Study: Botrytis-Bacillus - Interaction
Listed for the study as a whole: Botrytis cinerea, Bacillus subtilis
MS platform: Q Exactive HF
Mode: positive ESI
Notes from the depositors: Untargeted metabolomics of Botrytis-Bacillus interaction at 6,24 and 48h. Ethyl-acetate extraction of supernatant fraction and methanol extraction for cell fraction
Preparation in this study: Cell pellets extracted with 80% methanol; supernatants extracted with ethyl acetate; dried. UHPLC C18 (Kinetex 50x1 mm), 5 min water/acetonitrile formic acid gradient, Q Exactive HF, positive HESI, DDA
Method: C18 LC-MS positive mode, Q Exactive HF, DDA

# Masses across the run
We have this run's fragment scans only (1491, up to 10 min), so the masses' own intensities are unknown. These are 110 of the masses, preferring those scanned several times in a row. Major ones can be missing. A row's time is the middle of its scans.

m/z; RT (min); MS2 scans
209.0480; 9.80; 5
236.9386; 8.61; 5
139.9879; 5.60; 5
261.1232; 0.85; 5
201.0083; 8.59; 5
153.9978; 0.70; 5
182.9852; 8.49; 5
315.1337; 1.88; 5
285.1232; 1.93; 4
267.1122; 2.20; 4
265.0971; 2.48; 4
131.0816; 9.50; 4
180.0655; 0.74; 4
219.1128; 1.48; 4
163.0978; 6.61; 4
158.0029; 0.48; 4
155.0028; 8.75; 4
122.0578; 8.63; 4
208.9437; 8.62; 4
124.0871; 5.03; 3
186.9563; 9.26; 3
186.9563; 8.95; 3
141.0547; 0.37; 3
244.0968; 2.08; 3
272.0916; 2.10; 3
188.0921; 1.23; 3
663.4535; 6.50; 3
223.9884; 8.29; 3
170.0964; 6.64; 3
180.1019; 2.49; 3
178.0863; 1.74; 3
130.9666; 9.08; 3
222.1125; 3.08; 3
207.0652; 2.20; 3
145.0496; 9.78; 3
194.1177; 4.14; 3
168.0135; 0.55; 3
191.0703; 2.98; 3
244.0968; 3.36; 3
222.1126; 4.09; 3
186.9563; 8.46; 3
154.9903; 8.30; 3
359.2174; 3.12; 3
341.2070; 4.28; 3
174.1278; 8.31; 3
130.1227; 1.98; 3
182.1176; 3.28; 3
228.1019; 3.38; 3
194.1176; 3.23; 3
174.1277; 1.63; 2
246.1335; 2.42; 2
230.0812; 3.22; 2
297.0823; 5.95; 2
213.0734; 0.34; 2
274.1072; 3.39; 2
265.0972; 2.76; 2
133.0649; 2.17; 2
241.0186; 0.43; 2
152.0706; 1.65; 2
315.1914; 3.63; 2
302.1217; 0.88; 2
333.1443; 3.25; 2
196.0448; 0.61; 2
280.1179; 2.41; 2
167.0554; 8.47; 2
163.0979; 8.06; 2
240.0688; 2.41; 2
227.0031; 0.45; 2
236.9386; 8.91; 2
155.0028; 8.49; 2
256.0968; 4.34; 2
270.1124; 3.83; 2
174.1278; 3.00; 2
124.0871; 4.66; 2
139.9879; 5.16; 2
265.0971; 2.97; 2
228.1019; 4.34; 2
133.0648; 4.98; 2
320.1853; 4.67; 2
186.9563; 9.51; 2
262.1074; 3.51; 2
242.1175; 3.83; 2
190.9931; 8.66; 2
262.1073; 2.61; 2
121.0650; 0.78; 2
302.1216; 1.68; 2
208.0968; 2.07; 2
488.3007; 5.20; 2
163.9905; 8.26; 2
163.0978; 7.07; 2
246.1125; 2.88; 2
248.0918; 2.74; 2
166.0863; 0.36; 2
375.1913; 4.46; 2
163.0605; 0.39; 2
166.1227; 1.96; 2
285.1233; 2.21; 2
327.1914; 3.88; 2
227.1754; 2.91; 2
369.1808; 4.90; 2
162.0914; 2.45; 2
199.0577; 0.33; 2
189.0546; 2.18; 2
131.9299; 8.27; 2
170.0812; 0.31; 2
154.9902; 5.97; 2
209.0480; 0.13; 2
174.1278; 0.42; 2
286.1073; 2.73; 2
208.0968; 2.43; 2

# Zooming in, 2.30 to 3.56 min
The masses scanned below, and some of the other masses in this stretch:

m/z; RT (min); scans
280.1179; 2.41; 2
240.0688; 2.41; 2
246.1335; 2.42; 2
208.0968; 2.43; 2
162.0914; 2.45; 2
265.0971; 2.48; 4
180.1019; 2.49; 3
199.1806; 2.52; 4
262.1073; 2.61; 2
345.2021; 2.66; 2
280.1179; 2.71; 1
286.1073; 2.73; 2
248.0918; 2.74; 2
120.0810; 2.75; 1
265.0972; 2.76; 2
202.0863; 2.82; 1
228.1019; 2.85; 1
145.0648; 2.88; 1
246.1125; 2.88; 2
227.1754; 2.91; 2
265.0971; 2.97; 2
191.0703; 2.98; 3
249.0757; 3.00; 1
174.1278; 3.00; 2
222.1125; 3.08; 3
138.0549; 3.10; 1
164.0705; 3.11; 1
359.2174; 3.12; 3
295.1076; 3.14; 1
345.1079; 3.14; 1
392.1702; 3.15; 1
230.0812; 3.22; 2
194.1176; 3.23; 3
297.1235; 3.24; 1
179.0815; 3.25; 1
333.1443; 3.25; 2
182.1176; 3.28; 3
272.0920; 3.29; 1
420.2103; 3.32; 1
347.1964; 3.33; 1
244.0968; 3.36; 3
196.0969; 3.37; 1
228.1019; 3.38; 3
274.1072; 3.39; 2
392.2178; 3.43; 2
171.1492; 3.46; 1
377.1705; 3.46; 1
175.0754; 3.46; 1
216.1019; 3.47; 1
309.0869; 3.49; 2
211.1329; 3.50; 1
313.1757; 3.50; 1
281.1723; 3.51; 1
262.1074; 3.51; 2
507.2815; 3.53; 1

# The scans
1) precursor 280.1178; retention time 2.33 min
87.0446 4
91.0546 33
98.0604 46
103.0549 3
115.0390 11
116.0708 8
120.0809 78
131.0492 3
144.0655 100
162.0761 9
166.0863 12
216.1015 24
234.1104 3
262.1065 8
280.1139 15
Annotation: C14H18NO5+; most likely C14H17NO5 as [M+H]+. No structure assigned. Likely class: Carboxylic acids and derivatives.
Ranked candidates for C14H17NO5 [M+H]+:
  2-[(2-phenylacetyl)amino]hexanedioic acid, O=C(O)CCCC(NC(=O)Cc1ccccc1)C(=O)O: 0.17
  5-[[(1S)-1-carboxy-2-phenylethyl]amino]-5-oxopentanoic acid, O=C(O)CCCC(=O)NC(Cc1ccccc1)C(=O)O: 0.03
  none of these: 0.80
Peaks:
  87.0446 C4H7O2+
  91.0546 C7H7+
  98.0604 C5H8NO+
  115.0390 C5H7O3+
  116.0708 C5H10NO2+
  120.0809 C8H10N+
  144.0655 C6H10NO3+
  162.0761 C6H12NO4+
  166.0863 C9H12NO2+
  216.1015 C13H14NO2+ loss of CH2O2 + H2O

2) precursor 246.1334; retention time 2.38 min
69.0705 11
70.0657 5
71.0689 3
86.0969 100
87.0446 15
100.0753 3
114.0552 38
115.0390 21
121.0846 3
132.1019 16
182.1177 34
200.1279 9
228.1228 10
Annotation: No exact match. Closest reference: 2-(3-carboxypropanoylamino)-3-methylpentanoic acid, CCC(C)C(NC(=O)CCC(=O)O)C(=O)O ([M+H]+ 232.1179), shifted by +14.0157 (+CH2). Formula C11H19NO5, [M+H]+. Likely change: one more CH2 (methylated form or homolog).
Peaks:
  69.0705 C5H9+
  86.0969 C5H12N+
  87.0446 C4H7O2+
  114.0552 C5H8NO2+
  115.0390 C5H7O3+
  132.1019 C6H14NO2+
  182.1177 C10H16NO2+ loss of CH2O2 + H2O
  200.1279 C10H18NO3+ loss of CH2O2
  228.1228 C11H18NO4+ loss of H2O

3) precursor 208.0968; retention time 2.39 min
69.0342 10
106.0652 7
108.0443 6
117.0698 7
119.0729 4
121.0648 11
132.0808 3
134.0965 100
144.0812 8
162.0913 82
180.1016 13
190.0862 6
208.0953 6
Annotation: Ion formula C11H14NO3+; adduct and structure open.
Ranked candidates for C11H13NO3 [M+H]+:
  CC(C)C1C(=O)OCc2ccc(C=O)n21: 0.15
  none of these: 0.85
Peaks:
  69.0342 C4H5O+
  106.0652 C7H8N+
  108.0443 C6H6NO+
  117.0698 C9H9+ loss of C2H5NO3
  121.0648 C8H9O+ loss of C3H5NO2
  134.0965 C9H12N+ loss of C2H2O3
  144.0812 C10H10N+ loss of CH2O2 + H2O
  162.0913 C10H12NO+ loss of CH2O2
  180.1016 C10H14NO2+ loss of CO
  190.0862 C11H12NO2+ loss of H2O
  208.0953 precursor

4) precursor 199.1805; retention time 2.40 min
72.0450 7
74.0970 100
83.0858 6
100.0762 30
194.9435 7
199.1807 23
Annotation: C11H23N2O+; most likely C11H22N2O as [M+H]+. No structure assigned. Likely class: Organic carbonic acids and derivatives.
Ranked candidates for C11H22N2O [M+H]+:
  3-cyclohexyl-1,1-diethylurea, CCN(CC)C(=O)NC1CCCCC1: 0.20
  none of these: 0.80
Peaks:
  72.0450 C3H6NO+
  74.0970 C4H12N+
  83.0858 C6H11+
  100.0762 C5H10NO+ loss of C6H13N
  199.1807 precursor

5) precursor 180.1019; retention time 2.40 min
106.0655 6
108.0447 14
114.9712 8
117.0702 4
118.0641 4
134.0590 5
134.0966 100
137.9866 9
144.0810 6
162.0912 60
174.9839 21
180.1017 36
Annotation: C10H14NO2+; most likely C10H13NO2 as [M+H]+. No structure assigned.
Peaks:
  106.0655 C7H8N+ loss of C3H6O2
  108.0447 C6H6NO+ loss of C4H8O
  117.0702 C9H9+ loss of CH5NO2
  134.0966 C9H12N+ loss of CH2O2
  144.0810 C10H10N+ loss of 2 H2O
  162.0912 C10H12NO+ loss of H2O
  180.1017 precursor

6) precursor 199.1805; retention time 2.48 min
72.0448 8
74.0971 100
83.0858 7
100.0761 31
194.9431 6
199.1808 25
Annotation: C11H23N2O+; most likely C11H22N2O as [M+H]+. No structure assigned. Likely class: Organic carbonic acids and derivatives.
Ranked candidates for C11H22N2O [M+H]+:
  3-cyclohexyl-1,1-diethylurea, CCN(CC)C(=O)NC1CCCCC1: 0.20
  none of these: 0.80
Peaks:
  72.0448 C3H6NO+
  74.0971 C4H12N+
  83.0858 C6H11+
  100.0761 C5H10NO+ loss of C6H13N
  199.1808 precursor

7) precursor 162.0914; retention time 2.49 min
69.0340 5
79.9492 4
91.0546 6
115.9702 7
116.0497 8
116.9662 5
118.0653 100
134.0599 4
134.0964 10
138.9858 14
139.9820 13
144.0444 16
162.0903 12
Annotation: Ion formula C10H12NO+; adduct and structure open.
Peaks:
  69.0340 C4H5O+ loss of C6H7N
  91.0546 C7H7+ loss of C3H5NO
  116.0497 C8H6N+ loss of C2H6O
  118.0653 C8H8N+ loss of C2H4O
  134.0964 C9H12N+ loss of CO
  162.0903 precursor

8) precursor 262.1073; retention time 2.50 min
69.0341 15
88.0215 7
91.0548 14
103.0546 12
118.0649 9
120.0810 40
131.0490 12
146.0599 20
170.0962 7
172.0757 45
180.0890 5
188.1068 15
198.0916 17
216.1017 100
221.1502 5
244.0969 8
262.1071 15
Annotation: Ion formula C14H16NO4+; adduct and structure open. Likely class: Carboxylic acids and derivatives.
Ranked candidates for C14H15NO4 [M+H]+:
  CC1CC(=O)N(C(Cc2ccccc2)C(=O)O)C1=O: 0.16
  none of these: 0.84
Peaks:
  69.0341 C4H5O+
  91.0548 C7H7+
  103.0546 C8H7+
  118.0649 C8H8N+
  120.0810 C8H10N+
  131.0490 C9H7O+
  146.0599 C9H8NO+
  170.0962 C12H12N+ loss of C2H4O4
  172.0757 C11H10NO+ loss of C3H6O3
  188.1068 C12H14NO+ loss of C2H2O3
  198.0916 C13H12NO+ loss of CH2O2 + H2O
  216.1017 C13H14NO2+ loss of CH2O2
  244.0969 C14H14NO3+ loss of H2O
  262.1071 precursor

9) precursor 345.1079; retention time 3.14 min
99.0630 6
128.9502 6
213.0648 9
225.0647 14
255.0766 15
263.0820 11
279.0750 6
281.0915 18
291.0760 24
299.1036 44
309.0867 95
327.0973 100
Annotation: C17H17N2O6+; most likely C17H16N2O6 as [M+H]+. No structure assigned.
Ranked candidates for C17H16N2O6 [M+H]+:
  O=C(O)c1cc2c([nH]c3ccccc32)c(C(=O)CC(O)C(O)CO)n1 (in silico): 0.11
  O=Cc1cc2c([nH]c3ccccc32)c(C(=O)C(O)C(O)C(O)CO)n1 (in silico): 0.03
  none of these: 0.86
Peaks:
  255.0766 C14H11N2O3+ loss of C3H6O3
  263.0820 C16H11N2O2+
  291.0760 C17H11N2O3+ loss of 3 H2O
  299.1036 C16H15N2O4+ loss of CH2O2
  309.0867 C17H13N2O4+ loss of 2 H2O
  327.0973 C17H15N2O5+ loss of H2O

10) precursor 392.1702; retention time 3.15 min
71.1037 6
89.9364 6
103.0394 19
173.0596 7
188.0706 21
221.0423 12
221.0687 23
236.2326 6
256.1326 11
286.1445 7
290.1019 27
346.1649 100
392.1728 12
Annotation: C20H26NO7+; most likely C20H25NO7 as [M+H]+. No structure assigned.
Peaks:
  103.0394 C4H7O3+
  173.0596 C11H9O2+
  188.0706 C11H10NO2+
  221.0687 C11H11NO4+•
  286.1445 C17H20NO3+
  290.1019 C15H16NO5+
  346.1649 C19H24NO5+ loss of CH2O2
  392.1728 precursor

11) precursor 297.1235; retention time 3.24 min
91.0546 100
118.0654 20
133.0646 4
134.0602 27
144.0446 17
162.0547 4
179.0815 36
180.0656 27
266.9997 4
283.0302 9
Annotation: Tentative composition C17H17N2O3+. Another ion of the same compound would help confirm this.
Peaks:
  91.0546 C7H7+
  118.0654 C8H8N+
  133.0646 C9H9O+
  134.0602 C8H8NO+
  144.0446 C9H6NO+
  179.0815 C9H11N2O2+
  180.0656 C9H10NO3+

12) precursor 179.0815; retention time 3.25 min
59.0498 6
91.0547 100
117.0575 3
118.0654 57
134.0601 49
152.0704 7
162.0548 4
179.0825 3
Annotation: Ion formula C9H11N2O2+; adduct and structure open.
Peaks:
  59.0498 C3H7O+
  91.0547 C7H7+ loss of C2H4N2O2
  118.0654 C8H8N+ loss of CH3NO2
  134.0601 C8H8NO+ loss of CH3NO
  152.0704 C8H10NO2+ loss of HCN
  179.0825 precursor

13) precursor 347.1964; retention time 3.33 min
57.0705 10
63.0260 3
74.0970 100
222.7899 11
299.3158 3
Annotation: Tentative composition C19H27N2O4+.
Peaks:
  57.0705 C4H9+
  74.0970 C4H12N+

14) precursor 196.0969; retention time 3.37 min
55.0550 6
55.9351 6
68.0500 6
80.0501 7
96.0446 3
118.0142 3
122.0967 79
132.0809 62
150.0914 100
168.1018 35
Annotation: Tentatively 2-(2-formylpyrrol-1-yl)-3-methylbutanoic acid, CC(C)C(C(=O)O)n1cccc1C=O (C10H13NO3, [M+H]+).
Ranked candidates for C10H13NO3 [M+H]+:
  2-(2-formylpyrrol-1-yl)-3-methylbutanoic acid, CC(C)C(C(=O)O)n1cccc1C=O: 0.56
  5-formyl-4-(2-methylpropyl)-1H-pyrrole-3-carboxylic acid, CC(C)Cc1c(C(=O)O)c[nH]c1C=O: 0.04
  3-tert-butyl-4-formyl-1H-pyrrole-2-carboxylic acid, CC(C)(C)c1c(C=O)c[nH]c1C(=O)O: 0.03
  none of these: 0.37
Peaks:
  55.0550 C4H7+
  68.0500 C4H6N+
  80.0501 C5H6N+
  122.0967 C8H12N+ loss of C2H2O3
  132.0809 C9H10N+ loss of CH2O2 + H2O
  150.0914 C9H12NO+ loss of CH2O2
  168.1018 C9H14NO2+ loss of CO

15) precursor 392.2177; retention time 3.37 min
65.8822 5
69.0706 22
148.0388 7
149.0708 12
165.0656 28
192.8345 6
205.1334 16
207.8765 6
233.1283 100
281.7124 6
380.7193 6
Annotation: Tentative composition C20H30N3O5+. Likely class: Carboxylic acids and derivatives.
Peaks:
  69.0706 C5H9+
  148.0388 C8H6NO2+
  149.0708 C8H9N2O+
  165.0656 C8H9N2O2+
  205.1334 C12H17N2O+
  233.1283 C13H17N2O2+

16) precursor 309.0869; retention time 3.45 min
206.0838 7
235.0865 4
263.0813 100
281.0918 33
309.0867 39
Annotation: Likely Flazin, O=C(O)c1cc2c([nH]c3ccccc32)c(-c2ccc(CO)o2)n1 (C17H12N2O4, [M+H]+).
Ranked candidates for C17H12N2O4 [M+H]+:
  Flazin, O=C(O)c1cc2c([nH]c3ccccc32)c(-c2ccc(CO)o2)n1: 0.76
  none of these: 0.24
Peaks:
  235.0865 C15H11N2O+ loss of C2H2O3
  263.0813 C16H11N2O2+ loss of CH2O2
  281.0918 C16H13N2O3+ loss of CO
  309.0867 precursor

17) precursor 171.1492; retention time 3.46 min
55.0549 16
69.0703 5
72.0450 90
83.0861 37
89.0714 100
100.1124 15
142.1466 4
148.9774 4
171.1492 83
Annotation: C9H19N2O+; most likely C9H18N2O as [M+H]+. No structure assigned.
Ranked candidates for C9H18N2O [M+H]+:
  3-Cyclohexyl-1,1-dimethylurea, CN(C)C(=O)NC1CCCCC1: 0.28
  none of these: 0.72
Peaks:
  55.0549 C4H7+
  69.0703 C5H9+
  72.0450 C3H6NO+ loss of C6H13N
  83.0861 C6H11+ loss of C3H8N2O
  89.0714 C3H9N2O+ loss of C6H10
  100.1124 C6H14N+ loss of C3H5NO
  171.1492 precursor

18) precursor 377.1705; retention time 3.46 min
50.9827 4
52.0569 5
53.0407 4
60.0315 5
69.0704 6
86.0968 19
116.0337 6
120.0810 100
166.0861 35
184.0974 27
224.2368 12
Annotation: C19H25N2O6+; most likely C19H24N2O6 as [M+H]+. No structure assigned. Likely class: Carboxylic acids and derivatives.
Ranked candidates for C19H24N2O6 [M+H]+:
  CCC(C)C(NC(=O)C=CC(=O)O)C(=O)NC(Cc1ccccc1)C(=O)O (in silico): 0.10
  none of these: 0.90
Peaks:
  69.0704 C5H9+
  86.0968 C5H12N+
  116.0337 C4H6NO3+
  120.0810 C8H10N+
  166.0861 C9H12NO2+
  184.0974 C9H14NO3+

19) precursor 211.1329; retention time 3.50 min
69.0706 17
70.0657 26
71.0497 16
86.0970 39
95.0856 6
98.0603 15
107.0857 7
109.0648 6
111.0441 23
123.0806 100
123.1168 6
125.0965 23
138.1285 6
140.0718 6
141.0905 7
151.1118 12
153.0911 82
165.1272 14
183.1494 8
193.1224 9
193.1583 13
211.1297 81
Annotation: Mass differences fit CH2O2 to 165.1272, C2H4O2 to 151.1118. By mass alone: 165.1272 C11H17O+, 151.1118 C10H15O+, 125.0965 C8H13O+, 123.1168 C9H15+, 123.0806 C8H11O+, 111.0441 C6H7O2+, 109.0648 C7H9O+, 107.0857 C8H11+, 95.0856 C7H11+, 86.0970 C5H12N+, 71.0497 C4H7O+. Commonly read as 86.0970 (leucine or isoleucine immonium), though other structures fit.

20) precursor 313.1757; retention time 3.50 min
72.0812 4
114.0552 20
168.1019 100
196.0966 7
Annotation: C15H25N2O5+; most likely C15H24N2O5 as [M+H]+. No structure assigned. Likely class: Carboxylic acids and derivatives.
Peaks:
  114.0552 C5H8NO2+
  168.1019 C9H14NO2+
  196.0966 C10H14NO3+

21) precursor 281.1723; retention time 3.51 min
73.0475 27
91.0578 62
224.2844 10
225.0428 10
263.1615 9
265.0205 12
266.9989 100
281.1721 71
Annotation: Reads as siloxane background ion.

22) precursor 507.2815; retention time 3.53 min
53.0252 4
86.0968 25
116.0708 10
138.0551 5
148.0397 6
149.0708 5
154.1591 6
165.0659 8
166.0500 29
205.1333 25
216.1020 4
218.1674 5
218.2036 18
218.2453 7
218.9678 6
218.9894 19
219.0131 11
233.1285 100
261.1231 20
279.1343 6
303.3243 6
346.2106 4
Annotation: Tentative composition C25H39N4O7+. Another ion of the same compound would help confirm this.
Peaks:
  86.0968 C5H12N+
  116.0708 C5H10NO2+
  138.0551 C7H8NO2+
  148.0397 C8H6NO2+
  149.0708 C8H9N2O+
  154.1591 C10H20N+
  165.0659 C8H9N2O2+
  166.0500 C8H8NO3+
  205.1333 C12H17N2O+
  218.2036 C16H26+•
  219.0131 C5H5N3O7+•
  233.1285 C13H17N2O2+
  261.1231 C14H17N2O3+
  279.1343 C14H19N2O4+

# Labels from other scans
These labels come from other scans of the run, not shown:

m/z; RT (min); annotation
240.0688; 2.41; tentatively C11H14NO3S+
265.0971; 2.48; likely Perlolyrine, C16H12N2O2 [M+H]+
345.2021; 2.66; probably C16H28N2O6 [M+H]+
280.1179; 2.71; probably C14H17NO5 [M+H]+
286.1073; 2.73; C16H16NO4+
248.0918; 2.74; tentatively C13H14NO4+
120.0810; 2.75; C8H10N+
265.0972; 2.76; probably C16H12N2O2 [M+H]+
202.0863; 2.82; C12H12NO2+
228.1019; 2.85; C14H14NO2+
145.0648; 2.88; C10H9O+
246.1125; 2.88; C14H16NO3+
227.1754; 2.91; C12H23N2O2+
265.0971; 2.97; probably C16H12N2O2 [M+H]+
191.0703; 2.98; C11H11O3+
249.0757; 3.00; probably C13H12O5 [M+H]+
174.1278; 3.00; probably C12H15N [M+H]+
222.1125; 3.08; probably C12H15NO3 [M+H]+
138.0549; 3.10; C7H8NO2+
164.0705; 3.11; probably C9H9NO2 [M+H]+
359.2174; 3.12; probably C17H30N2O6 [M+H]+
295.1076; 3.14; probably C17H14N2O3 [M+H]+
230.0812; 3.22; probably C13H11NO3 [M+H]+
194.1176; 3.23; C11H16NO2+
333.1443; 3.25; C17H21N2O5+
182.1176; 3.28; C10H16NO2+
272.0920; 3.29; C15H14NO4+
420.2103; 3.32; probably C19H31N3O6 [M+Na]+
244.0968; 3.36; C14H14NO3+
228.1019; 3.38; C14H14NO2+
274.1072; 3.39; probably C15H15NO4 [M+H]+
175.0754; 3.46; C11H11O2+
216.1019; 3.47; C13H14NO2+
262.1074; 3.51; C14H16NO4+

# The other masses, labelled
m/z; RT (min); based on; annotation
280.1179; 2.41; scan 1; probably C14H17NO5 [M+H]+
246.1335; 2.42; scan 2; probably C11H19NO5 [M+H]+
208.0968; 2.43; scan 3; C11H14NO3+
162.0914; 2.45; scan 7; C10H12NO+
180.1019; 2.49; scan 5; probably C10H13NO2 [M+H]+
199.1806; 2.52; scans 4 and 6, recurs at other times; probably C11H22N2O [M+H]+ (perhaps background, or a peak's tail)
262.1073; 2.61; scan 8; C14H16NO4+
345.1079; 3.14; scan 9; probably C17H16N2O6 [M+H]+
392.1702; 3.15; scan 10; probably C20H25NO7 [M+H]+
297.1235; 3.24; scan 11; tentatively C17H17N2O3+
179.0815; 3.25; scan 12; C9H11N2O2+
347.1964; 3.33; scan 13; tentatively C19H27N2O4+
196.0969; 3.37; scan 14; tentatively 2-(2-formylpyrrol-1-yl)-3-methylbutanoic acid, C10H13NO3 [M+H]+
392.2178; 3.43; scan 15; tentatively C20H30N3O5+
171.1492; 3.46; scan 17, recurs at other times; probably C9H18N2O [M+H]+ (perhaps background, or a peak's tail)
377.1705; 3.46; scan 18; probably C19H24N2O6 [M+H]+
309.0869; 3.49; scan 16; likely Flazin, C17H12N2O4 [M+H]+
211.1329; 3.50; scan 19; unknown
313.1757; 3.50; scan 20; probably C15H24N2O5 [M+H]+
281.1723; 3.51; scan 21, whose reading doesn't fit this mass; unknown
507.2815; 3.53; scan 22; tentatively C25H39N4O7+